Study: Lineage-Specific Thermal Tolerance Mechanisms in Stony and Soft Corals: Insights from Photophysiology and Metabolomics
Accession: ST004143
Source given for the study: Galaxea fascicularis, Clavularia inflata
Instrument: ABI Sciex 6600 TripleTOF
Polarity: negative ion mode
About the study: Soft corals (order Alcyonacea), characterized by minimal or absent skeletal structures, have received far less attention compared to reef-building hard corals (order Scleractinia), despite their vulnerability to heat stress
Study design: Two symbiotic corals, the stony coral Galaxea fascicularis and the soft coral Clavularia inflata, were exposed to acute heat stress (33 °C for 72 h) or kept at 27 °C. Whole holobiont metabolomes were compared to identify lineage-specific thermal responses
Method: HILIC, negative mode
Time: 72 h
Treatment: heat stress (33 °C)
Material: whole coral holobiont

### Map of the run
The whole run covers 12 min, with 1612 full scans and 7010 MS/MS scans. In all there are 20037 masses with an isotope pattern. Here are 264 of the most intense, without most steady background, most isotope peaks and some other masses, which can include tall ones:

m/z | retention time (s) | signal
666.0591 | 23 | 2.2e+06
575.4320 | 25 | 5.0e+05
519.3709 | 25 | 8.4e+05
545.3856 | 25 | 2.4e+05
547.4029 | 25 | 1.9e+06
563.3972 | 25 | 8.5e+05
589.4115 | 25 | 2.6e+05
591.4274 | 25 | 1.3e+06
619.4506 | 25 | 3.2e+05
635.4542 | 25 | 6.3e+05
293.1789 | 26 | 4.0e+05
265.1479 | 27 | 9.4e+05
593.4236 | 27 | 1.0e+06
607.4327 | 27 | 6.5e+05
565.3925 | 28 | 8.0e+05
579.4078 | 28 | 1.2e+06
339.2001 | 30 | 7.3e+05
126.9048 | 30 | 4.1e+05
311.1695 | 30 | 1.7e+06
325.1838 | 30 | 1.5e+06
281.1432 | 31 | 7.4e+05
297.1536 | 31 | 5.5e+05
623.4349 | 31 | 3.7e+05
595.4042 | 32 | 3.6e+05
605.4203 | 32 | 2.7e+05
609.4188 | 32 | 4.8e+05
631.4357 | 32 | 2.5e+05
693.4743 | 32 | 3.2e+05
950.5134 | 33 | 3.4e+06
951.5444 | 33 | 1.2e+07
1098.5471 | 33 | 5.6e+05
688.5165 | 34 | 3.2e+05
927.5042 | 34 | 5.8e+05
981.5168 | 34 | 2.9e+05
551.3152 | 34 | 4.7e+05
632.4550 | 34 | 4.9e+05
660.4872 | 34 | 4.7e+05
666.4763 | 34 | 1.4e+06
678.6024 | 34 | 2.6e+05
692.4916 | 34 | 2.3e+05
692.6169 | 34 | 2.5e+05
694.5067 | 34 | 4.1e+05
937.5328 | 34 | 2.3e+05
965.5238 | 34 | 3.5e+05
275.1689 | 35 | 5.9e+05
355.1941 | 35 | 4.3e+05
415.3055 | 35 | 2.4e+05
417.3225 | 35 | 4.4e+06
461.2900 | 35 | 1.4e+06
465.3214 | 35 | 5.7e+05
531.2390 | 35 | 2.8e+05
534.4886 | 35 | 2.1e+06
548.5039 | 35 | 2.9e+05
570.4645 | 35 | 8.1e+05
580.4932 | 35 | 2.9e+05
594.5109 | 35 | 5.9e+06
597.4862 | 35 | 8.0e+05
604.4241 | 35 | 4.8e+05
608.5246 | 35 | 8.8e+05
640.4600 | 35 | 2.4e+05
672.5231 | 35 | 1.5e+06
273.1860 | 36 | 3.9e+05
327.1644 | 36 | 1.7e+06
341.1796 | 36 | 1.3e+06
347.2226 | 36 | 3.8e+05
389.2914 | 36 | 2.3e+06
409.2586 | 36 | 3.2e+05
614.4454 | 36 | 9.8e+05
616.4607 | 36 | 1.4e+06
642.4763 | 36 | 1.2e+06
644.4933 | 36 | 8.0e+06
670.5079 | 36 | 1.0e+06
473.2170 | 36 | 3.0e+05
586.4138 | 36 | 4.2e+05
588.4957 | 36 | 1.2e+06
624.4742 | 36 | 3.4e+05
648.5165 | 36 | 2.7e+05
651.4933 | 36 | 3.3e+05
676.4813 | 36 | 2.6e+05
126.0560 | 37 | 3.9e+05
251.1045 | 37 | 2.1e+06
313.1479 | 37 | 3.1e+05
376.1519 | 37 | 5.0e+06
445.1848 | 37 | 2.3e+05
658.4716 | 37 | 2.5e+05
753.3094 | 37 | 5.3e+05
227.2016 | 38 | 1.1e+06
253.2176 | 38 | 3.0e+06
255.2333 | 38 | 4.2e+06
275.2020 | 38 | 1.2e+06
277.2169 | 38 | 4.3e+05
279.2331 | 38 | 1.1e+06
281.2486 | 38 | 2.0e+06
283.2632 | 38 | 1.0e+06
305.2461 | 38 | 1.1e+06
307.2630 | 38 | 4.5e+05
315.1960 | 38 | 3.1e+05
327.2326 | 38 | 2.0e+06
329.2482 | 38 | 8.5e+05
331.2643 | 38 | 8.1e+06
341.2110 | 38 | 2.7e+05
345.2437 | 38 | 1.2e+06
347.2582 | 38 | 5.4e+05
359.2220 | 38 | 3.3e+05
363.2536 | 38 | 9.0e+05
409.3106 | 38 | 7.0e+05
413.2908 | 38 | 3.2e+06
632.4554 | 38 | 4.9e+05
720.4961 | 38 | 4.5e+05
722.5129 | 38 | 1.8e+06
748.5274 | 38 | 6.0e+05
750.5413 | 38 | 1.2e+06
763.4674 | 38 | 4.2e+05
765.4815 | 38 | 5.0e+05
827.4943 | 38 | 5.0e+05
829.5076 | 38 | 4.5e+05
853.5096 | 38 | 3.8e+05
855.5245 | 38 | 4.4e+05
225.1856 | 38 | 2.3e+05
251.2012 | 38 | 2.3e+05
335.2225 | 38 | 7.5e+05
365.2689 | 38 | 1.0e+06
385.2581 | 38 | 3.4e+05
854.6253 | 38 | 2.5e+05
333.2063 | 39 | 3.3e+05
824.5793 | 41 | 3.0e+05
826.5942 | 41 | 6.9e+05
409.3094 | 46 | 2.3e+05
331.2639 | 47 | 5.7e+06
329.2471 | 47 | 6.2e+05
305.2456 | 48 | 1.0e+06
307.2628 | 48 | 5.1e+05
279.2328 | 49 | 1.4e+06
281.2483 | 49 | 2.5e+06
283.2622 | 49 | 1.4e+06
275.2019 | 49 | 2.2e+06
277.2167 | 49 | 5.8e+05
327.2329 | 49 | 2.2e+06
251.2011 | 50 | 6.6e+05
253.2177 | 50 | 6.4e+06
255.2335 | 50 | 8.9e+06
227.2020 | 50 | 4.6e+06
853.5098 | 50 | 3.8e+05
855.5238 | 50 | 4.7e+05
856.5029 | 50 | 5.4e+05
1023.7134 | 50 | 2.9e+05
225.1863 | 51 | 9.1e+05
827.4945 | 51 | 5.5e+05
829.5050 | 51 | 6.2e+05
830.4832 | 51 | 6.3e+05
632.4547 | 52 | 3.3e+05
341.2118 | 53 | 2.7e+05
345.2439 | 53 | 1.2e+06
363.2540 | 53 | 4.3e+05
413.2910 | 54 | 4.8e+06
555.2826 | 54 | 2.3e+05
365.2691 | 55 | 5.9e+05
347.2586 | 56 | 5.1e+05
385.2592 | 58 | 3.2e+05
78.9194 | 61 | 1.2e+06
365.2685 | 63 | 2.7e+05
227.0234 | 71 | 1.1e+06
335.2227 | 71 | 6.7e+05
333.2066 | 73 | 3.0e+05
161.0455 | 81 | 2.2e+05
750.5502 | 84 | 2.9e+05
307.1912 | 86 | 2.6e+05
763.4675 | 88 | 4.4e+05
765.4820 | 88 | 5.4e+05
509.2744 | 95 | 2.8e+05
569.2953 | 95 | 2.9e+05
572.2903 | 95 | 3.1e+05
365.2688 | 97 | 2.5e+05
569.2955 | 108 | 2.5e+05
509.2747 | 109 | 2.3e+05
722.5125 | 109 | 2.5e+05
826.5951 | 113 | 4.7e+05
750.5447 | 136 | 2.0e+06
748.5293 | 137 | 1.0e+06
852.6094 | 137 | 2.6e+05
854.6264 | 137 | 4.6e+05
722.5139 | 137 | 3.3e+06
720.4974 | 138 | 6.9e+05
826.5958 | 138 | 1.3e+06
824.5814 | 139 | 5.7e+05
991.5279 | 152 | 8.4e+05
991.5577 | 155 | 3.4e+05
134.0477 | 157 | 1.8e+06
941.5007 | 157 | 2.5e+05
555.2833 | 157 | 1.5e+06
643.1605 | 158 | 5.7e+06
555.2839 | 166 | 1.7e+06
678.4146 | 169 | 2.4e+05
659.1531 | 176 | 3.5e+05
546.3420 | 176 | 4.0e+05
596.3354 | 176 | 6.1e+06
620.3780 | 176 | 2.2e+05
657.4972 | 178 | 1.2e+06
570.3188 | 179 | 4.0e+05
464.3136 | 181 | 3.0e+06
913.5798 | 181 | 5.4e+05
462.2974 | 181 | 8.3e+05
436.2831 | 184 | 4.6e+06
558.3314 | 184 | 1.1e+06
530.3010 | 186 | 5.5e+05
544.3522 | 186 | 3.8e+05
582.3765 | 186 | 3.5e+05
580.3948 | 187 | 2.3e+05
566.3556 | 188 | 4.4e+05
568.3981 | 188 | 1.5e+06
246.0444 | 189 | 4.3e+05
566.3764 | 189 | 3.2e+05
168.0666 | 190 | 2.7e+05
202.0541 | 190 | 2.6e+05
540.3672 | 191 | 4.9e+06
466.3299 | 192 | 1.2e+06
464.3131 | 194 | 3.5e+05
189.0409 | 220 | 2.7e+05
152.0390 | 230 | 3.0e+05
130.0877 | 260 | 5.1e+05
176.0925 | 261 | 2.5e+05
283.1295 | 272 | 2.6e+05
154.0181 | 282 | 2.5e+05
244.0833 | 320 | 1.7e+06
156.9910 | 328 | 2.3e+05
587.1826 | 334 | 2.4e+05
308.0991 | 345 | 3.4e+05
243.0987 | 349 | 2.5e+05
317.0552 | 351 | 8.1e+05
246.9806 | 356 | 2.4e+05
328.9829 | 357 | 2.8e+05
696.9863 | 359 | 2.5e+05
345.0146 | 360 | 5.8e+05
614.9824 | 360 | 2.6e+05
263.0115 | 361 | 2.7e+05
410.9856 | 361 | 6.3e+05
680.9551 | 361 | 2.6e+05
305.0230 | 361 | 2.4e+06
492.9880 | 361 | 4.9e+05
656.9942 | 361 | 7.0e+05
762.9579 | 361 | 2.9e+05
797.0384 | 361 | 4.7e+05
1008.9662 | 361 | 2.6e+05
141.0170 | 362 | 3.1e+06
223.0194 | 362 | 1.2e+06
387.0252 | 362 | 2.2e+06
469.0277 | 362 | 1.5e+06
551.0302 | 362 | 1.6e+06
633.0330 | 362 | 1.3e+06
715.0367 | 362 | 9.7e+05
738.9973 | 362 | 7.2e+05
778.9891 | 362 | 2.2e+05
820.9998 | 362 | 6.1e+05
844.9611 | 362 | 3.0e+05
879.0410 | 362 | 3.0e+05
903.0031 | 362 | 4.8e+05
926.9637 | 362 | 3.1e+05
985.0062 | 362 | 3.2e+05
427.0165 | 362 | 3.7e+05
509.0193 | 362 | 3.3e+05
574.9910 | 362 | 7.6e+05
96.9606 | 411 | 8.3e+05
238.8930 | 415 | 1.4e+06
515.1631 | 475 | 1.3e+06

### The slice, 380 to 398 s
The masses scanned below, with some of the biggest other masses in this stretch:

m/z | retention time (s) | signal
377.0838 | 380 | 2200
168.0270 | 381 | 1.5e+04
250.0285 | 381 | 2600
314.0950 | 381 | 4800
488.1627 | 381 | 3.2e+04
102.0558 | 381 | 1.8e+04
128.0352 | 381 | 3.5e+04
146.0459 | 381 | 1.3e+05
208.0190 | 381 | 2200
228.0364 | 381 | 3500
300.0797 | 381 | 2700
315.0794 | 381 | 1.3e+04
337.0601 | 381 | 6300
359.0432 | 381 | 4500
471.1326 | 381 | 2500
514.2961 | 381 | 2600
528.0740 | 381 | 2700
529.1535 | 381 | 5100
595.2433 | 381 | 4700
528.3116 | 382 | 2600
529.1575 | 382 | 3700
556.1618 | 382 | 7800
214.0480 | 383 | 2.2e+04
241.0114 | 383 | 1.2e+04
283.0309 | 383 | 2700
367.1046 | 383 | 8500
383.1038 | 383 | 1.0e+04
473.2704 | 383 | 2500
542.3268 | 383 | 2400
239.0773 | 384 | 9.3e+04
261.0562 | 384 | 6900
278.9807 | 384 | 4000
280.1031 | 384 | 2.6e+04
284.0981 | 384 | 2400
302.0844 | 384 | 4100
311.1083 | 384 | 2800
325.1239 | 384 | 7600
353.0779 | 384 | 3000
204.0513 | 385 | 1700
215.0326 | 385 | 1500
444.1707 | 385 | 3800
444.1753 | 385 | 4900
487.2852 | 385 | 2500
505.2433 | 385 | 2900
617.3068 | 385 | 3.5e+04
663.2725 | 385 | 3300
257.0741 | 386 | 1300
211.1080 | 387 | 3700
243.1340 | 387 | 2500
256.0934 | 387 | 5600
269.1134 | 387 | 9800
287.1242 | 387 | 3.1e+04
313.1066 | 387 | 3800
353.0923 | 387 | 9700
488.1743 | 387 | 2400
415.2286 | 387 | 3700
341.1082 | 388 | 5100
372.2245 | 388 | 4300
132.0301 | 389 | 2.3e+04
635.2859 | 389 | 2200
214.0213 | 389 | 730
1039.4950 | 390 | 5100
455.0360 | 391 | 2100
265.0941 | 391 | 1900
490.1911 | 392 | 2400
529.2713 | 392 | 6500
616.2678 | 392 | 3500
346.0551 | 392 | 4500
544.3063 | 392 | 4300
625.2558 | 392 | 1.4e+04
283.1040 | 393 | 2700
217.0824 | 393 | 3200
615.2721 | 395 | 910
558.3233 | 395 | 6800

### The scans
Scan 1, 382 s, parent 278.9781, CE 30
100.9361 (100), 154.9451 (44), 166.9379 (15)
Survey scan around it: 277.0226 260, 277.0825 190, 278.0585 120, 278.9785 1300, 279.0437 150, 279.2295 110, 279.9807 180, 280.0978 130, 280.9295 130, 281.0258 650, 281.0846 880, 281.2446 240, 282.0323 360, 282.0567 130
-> Reads as inorganic or metal-containing ion. This scan alone may not settle the call.

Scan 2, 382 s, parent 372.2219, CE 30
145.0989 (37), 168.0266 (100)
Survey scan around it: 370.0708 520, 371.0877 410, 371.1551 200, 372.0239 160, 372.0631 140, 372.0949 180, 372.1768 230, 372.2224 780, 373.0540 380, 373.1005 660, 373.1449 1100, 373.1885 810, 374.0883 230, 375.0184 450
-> Ion formula C16H30N5O5-; adduct and structure open. This scan alone may not settle the call. Some main peaks are unassigned, so the spectrum may be mixed. The spectrum may be mixed.

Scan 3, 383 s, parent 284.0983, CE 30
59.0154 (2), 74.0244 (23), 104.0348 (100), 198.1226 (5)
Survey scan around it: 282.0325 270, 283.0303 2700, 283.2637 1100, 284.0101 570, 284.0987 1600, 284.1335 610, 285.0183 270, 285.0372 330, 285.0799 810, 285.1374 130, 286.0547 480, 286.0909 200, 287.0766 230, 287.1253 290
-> C9H18NO9-; most likely C9H19NO9 as [M-H]-. No structure assigned. This scan alone may not settle the call.
Annotated peaks: 104.0348 C3H6NO3-; 74.0244 C2H4NO2-
Chance of each structure: NC(CO)C(=O)OC(O)C(O)C(O)C(O)C(O)CO as [M-H]- (in silico), p=0.11; NC(CO)C(=O)OCC(O)C(O)C(O)CO as [M+HCOO]-, p=0.05; none of these, p=0.84

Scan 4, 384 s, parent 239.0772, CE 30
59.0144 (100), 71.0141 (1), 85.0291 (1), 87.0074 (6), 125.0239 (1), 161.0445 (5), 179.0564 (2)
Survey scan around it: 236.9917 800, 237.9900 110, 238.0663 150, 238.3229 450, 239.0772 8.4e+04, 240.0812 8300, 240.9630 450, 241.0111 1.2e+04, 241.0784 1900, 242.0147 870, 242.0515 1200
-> Ion formula C8H15O8-; adduct and structure open.
Annotated peaks: 161.0445 C6H9O5-; 59.0144 C2H3O2-
Chance of each structure for C6H12O6 [M+CH3COO]-: myo-Inositol, OC1C(O)C(O)C(O)C(O)C1O, p=0.30; none of these, p=0.70

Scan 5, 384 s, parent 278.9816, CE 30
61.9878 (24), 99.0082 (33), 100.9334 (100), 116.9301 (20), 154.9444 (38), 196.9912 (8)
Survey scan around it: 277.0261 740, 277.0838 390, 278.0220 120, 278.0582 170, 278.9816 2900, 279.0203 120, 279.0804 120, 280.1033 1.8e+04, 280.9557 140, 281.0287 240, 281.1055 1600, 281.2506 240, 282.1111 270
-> Reads as inorganic or metal-containing ion.

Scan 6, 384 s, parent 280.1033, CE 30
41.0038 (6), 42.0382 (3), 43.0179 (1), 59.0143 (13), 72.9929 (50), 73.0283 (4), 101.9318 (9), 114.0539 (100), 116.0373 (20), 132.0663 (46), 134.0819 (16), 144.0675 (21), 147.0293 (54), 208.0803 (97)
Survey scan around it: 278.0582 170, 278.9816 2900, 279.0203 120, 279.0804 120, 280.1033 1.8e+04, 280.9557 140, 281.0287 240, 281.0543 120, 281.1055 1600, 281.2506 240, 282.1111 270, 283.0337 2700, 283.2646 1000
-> Ion formula C10H18NO8-; adduct and structure open.

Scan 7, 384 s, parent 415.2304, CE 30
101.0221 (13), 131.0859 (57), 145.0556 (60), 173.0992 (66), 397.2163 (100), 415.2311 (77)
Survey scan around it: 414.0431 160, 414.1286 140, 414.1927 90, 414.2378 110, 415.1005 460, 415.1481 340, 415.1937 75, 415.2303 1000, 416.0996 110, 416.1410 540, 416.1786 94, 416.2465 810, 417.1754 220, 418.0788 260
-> Ion formula C17H31N6O6-; adduct and structure open. This scan alone may not settle the call. The spectrum may be mixed.

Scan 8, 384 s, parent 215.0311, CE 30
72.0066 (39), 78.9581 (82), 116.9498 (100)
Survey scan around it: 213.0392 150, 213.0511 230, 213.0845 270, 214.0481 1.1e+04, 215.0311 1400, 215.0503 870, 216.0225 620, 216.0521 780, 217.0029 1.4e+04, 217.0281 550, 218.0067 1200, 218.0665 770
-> Tentative composition C5H12O7P-. Some main peaks are unassigned, so the spectrum may be mixed.

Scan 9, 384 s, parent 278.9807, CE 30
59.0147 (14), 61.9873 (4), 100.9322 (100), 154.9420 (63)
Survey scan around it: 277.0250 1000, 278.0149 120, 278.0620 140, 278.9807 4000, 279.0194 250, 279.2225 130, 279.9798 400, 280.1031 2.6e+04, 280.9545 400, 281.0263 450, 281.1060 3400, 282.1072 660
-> Reads as inorganic or metal-containing ion. This scan alone may not settle the call.

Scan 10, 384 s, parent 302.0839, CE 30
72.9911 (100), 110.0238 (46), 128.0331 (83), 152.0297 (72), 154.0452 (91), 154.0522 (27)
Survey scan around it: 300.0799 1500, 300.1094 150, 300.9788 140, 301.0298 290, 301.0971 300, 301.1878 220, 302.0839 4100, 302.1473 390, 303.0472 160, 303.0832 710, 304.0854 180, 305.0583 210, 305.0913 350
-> C10H17NNaO8-; most likely C10H19NO8 as [M+Na-2H]-. No structure assigned. Another ion of the same compound would help confirm this.
Annotated peaks: 128.0331 C3H7NNaO3-; 110.0238 C5H4NO2-

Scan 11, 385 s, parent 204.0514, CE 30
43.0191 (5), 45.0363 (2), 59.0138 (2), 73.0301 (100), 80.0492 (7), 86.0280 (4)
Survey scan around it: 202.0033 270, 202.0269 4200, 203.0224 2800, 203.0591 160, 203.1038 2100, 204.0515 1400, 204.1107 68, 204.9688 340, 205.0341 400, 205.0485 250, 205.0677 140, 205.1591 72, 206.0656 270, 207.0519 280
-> Tentative composition C7H10NO6-.
Annotated peaks: 73.0301 C3H5O2-; 43.0191 C2H3O-

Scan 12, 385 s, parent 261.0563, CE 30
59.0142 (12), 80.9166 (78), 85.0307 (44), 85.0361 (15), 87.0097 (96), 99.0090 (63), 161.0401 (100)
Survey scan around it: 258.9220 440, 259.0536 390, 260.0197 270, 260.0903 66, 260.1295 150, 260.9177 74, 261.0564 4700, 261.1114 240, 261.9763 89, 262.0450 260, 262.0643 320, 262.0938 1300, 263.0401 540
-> Small ions: 99.0090 C4H3O3-, 87.0097 C3H3O3-, 85.0307 C4H5O2-, 59.0142 C2H3O2-. Formula: undetermined. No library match.

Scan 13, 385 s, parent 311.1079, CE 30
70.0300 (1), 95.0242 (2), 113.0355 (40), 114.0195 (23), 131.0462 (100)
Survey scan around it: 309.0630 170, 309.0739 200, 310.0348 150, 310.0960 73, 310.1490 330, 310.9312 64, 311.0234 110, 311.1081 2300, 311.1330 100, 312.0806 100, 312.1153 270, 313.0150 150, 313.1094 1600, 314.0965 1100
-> Precursor loses C6H12O6 to 131.0462. Small ions: 114.0195 C4H4NO3-. Tentative formulas, best first: C14H19N2O4S-, score 0.09. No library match.

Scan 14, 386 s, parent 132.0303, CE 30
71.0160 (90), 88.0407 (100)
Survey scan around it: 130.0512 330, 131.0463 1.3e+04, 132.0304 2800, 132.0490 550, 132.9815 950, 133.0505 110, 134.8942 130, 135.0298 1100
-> C4H6NO4-; most likely C4H7NO4 as [M-H]-. No structure assigned. This scan alone may not settle the call.
Annotated peaks: 88.0407 C3H6NO2-
Chance of each structure for C4H7NO4 [M-H]-: Aspartic acid, NC(CC(=O)O)C(=O)O, p=0.39; Iminodiacetic acid, O=C(O)CNCC(=O)O, p=0.07; none of these, p=0.54

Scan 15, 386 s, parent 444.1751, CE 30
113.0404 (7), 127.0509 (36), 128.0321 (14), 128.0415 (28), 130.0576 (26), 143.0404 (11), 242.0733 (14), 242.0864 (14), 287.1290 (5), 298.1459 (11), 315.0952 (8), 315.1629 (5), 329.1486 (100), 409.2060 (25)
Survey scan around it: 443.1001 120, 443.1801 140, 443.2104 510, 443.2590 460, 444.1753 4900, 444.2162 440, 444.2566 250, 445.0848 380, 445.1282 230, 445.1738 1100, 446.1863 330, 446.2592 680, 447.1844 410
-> Small ions: 127.0509 C5H7N2O2-, 113.0404 C9H5-. Formula: undetermined. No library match.

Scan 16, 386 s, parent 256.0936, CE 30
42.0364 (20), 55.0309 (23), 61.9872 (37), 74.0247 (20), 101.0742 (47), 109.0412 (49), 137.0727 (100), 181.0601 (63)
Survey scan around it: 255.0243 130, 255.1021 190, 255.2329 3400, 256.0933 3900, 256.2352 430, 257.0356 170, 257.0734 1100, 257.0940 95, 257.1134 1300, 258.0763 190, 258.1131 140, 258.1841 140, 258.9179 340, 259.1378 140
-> Ion formula C8H19NO6P-; adduct and structure open. This scan alone may not settle the call.
Annotated peaks: 74.0247 C2H4NO2-

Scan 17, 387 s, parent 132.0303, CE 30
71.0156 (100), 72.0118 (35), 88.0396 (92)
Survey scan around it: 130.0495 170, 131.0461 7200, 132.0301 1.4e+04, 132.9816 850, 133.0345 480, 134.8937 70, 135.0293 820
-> Ion formula C4H6NO4-; adduct and structure open. This scan alone may not settle the call. Some main peaks are unassigned, so the spectrum may be mixed.

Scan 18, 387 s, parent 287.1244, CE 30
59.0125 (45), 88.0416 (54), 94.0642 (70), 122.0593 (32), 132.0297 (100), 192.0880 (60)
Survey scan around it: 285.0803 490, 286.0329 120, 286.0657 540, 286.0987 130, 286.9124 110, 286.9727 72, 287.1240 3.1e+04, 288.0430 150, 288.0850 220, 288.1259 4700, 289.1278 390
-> Tentative composition C12H19N2O6-. Another ion of the same compound would help confirm this.
Annotated peaks: 192.0880 C7H14NO5-; 132.0297 C4H6NO4-

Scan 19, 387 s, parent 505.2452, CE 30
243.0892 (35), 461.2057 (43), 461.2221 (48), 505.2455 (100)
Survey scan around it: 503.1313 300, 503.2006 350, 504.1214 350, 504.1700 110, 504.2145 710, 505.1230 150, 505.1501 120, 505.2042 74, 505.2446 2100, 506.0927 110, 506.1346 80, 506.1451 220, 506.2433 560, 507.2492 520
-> Tentative composition C28H33N4O5-.
Annotated peaks: 505.2455 precursor; 461.2221 C26H29N4O4-; 461.2057 C27H29N2O5-; 243.0892 C12H11N4O2-

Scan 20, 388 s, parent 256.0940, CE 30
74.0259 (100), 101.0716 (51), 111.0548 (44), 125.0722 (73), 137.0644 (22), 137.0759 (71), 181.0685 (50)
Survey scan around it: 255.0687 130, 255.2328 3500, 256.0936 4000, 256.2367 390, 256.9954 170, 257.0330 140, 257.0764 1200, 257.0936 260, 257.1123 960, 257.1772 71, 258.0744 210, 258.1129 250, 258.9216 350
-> Tentative composition C8H19NO6P-. This scan alone may not settle the call. Some main peaks are unassigned, so the spectrum may be mixed.

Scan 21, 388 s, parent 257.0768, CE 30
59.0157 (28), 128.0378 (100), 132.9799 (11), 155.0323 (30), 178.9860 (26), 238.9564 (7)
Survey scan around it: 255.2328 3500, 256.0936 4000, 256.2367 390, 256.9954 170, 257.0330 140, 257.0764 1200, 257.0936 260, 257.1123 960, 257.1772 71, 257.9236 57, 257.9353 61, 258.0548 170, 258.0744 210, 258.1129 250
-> Possibly a dimer of the ion at 128.0378. Tentative formulas, best first: C11H17N2OS2-, score 0.21. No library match. The spectrum may be mixed.

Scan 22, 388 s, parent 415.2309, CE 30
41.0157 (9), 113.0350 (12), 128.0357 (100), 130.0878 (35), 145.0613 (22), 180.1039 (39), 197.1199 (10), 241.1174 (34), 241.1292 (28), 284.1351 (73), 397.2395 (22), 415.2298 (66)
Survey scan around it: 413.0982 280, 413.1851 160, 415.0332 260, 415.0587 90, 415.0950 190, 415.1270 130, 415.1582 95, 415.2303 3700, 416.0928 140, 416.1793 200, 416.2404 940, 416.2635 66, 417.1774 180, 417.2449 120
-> C17H31N6O6-; most likely C17H32N6O6 as [M-H]-. No structure assigned. This scan alone may not settle the call.
Annotated peaks: 415.2298 precursor; 284.1351 C11H18N5O4-; 241.1292 C10H17N4O3-; 241.1174 C9H15N5O3-•; 197.1199 C14H15N-•; 180.1039 C10H14NO2-; 145.0613 C5H9N2O3-; 130.0878 C6H12NO2-; 128.0357 C5H6NO3-; 113.0350 C4H5N2O2-

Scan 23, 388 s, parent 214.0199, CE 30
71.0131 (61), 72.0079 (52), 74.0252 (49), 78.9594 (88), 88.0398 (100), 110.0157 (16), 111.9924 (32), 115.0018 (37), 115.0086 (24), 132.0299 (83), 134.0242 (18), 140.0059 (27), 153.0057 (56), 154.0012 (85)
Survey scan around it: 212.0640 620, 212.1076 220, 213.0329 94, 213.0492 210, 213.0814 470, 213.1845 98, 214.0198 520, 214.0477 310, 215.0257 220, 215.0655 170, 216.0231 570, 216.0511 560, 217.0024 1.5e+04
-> Small ions: 74.0252 C2H4NO2-. Formula: undetermined. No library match.

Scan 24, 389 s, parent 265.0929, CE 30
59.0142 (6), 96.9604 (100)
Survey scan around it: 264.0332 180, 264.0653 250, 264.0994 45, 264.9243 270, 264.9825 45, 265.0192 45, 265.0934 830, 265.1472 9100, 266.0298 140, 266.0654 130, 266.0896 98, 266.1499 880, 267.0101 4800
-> Ion formula C11H13N4O4-; adduct and structure open. Another ion of the same compound would help confirm this. Some main peaks are unassigned, so the spectrum may be mixed. The spectrum may be mixed.

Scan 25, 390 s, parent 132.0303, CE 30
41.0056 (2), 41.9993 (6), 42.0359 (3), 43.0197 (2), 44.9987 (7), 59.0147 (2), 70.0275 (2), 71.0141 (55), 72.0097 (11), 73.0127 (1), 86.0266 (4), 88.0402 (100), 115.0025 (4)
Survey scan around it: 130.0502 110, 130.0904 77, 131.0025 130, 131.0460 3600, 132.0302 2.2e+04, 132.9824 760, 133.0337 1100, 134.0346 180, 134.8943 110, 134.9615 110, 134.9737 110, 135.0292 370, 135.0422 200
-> Ion formula C4H6NO4-; adduct and structure open. Class: Carboxylic acids and derivatives.
Annotated peaks: 115.0025 C4H3O4-; 88.0402 C3H6NO2-; 72.0097 C2H2NO2-; 71.0141 C3H3O2-; 44.9987 CHO2-; 41.9993 CNO-

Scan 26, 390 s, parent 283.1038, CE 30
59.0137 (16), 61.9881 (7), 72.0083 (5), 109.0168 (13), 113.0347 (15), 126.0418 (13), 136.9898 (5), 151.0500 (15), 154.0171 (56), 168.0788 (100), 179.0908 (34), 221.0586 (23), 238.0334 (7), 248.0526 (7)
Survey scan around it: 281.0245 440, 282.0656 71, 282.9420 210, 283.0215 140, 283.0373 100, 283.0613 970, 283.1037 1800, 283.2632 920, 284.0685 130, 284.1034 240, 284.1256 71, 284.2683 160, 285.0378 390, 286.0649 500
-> C11H15N4O5-; most likely C11H16N4O5 as [M-H]-. No structure assigned. Class: Carboxylic acids and derivatives.
Annotated peaks: 126.0418 C2H8NO5-; 113.0347 C4H5N2O2-; 109.0168 C5H3NO2-•; 72.0083 C2H2NO2-; 59.0137 C2H3O2-
Chance of each structure for C11H16N4O5 [M-H]-: Cn1cnc(CC(NC(=O)C(N)CC(=O)O)C(=O)O)c1 (in silico), p=0.11; Cn1cncc1CC(NC(=O)C(N)CC(=O)O)C(=O)O (in silico), p=0.04; none of these, p=0.85

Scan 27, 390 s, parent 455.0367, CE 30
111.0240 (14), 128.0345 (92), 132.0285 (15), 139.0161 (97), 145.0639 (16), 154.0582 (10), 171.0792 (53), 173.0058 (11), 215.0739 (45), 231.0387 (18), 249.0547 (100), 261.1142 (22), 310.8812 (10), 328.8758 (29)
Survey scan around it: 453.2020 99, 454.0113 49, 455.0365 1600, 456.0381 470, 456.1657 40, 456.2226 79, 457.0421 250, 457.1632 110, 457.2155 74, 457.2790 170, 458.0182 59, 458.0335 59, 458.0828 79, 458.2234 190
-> Formula: undetermined. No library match.

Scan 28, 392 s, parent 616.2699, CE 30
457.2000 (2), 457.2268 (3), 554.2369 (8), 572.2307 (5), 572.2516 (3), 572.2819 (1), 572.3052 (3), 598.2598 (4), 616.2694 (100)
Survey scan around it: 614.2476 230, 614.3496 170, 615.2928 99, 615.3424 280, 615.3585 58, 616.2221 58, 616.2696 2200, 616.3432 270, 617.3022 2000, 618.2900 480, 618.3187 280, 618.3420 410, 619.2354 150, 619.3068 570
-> Ion C32H35FN7O5-; neutral C32H36FN7O5, RDBE 18; structure open.
Annotated peaks: 616.2694 precursor; 598.2598 C32H33FN7O4-; 572.2819 C31H35FN7O3-; 572.2516 C31H33FN6O4-•; 572.2307 C31H31FN5O5-; 554.2369 C31H32N5O5-

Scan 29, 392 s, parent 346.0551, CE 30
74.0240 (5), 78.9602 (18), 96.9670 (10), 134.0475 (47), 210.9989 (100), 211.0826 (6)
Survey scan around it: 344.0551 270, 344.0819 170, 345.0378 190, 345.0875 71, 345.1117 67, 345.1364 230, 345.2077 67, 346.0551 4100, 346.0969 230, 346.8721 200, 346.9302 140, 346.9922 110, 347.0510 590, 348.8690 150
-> Ion formula C10H13N5O7P-; adduct and structure open.

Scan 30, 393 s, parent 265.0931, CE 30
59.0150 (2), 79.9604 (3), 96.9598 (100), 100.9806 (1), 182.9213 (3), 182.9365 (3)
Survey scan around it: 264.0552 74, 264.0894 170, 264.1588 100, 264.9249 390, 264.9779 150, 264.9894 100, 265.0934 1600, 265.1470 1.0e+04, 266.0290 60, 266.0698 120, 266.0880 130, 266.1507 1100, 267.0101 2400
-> Ion formula C11H13N4O4-; adduct and structure open. Another ion of the same compound would help confirm this. Some main peaks are unassigned, so the spectrum may be mixed. The spectrum may be mixed.

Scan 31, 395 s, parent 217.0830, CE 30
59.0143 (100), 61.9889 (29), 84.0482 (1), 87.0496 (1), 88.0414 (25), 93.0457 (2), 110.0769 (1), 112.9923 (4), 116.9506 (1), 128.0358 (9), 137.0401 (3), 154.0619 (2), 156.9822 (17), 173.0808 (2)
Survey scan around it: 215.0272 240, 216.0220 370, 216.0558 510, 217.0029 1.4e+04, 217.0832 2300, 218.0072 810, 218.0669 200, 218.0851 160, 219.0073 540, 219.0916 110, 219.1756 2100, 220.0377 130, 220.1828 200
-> Tentative composition C8H13N2O5-. The spectrum may be mixed.
Annotated peaks: 128.0358 C5H6NO3-; 88.0414 C3H6NO2-; 59.0143 C2H3O2-

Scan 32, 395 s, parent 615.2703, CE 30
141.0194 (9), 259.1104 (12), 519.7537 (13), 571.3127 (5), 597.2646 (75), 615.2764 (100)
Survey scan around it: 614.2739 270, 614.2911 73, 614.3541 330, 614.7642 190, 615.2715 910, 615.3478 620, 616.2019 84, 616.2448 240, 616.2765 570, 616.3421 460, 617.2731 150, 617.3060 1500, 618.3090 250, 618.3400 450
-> Tentative formulas, best first: C33H44O9P-, score 0.28. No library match.

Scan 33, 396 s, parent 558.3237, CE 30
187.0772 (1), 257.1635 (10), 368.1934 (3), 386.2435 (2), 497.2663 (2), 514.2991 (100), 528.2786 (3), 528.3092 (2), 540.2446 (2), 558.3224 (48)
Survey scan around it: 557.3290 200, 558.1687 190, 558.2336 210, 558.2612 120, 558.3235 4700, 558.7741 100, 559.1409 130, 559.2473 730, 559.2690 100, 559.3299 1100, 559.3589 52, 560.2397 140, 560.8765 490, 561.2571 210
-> Tentative composition C24H44N7O8-.
Annotated peaks: 558.3224 precursor; 514.2991 C22H40N7O7-

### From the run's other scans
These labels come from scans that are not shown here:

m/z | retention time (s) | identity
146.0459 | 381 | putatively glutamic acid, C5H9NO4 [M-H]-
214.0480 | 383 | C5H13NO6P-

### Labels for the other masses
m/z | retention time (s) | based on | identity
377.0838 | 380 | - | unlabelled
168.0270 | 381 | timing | probably [M+Na-2H]- of the molecule that gives 146.0459 (putatively glutamic acid)
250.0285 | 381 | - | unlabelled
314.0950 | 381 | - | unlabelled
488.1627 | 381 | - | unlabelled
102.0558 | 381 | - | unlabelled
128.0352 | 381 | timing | probably [M-H-H2O]- of the molecule that gives 146.0459 (putatively glutamic acid)
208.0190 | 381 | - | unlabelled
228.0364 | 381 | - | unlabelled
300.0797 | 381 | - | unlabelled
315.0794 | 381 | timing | probably [2M+Na-2H]- of the molecule that gives 146.0459 (putatively glutamic acid)
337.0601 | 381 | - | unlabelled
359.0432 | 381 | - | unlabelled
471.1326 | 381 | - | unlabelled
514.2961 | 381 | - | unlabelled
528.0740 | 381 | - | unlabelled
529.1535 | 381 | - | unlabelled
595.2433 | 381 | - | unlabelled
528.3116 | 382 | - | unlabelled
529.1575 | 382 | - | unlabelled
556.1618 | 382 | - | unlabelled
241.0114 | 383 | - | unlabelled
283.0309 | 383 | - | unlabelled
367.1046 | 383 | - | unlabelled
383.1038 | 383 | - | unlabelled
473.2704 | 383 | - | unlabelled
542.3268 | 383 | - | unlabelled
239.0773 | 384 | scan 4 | C8H15O8-
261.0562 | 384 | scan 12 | unlabelled
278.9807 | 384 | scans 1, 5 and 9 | probably an inorganic or metal-containing ion
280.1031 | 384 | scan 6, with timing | probably [M-H]- of the molecule that gives 302.0844 (C10H19NO8)
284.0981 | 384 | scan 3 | probably C9H19NO9 [M-H]-
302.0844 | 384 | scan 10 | probably C10H19NO8 [M+Na-2H]-
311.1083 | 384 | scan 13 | unlabelled
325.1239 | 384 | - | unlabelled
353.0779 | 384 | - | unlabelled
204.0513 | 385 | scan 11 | tentatively C7H10NO6-
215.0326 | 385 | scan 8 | tentatively C5H12O7P- (the spectrum may be mixed)
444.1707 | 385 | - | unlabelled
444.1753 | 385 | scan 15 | unlabelled
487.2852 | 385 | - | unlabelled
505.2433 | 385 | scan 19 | tentatively C28H33N4O5-
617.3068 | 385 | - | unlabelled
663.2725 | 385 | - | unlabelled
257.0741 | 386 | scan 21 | unlabelled
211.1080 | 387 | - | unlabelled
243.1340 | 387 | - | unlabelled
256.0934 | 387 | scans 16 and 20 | probably C8H19NO6P-
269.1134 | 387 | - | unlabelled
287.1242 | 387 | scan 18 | tentatively C12H19N2O6-
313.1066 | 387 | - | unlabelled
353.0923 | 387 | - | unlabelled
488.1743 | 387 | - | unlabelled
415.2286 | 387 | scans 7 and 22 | probably C17H32N6O6 [M-H]-
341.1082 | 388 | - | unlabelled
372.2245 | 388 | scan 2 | probably C16H30N5O5- (the spectrum may be mixed)
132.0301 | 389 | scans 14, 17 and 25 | probably C4H7NO4 [M-H]-
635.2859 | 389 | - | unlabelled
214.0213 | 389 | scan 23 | unlabelled
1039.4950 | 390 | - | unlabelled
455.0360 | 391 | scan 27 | unlabelled
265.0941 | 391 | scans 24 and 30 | probably C11H13N4O4- (the spectrum may be mixed)
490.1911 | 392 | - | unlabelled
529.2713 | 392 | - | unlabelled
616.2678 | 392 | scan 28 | C32H35FN7O5-
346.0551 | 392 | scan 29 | probably C10H13N5O7P-
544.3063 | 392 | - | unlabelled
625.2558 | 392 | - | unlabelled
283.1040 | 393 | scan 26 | probably C11H16N4O5 [M-H]-
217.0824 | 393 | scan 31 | tentatively C8H13N2O5- (the spectrum may be mixed)
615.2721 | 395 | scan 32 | unlabelled
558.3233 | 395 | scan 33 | tentatively C24H44N7O8-

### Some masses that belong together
- At 381 s, 4 masses probably come from one molecule, putatively glutamic acid (C5H9NO4): 146.0459 [M-H]-, 168.0270 [M+Na-2H]-, 128.0352 [M-H-H2O]- and 315.0794 [2M+Na-2H]-.
- At 384 s, 2 masses probably come from one molecule, C10H19NO8: 302.0844 [M+Na-2H]- and 280.1031 [M-H]-.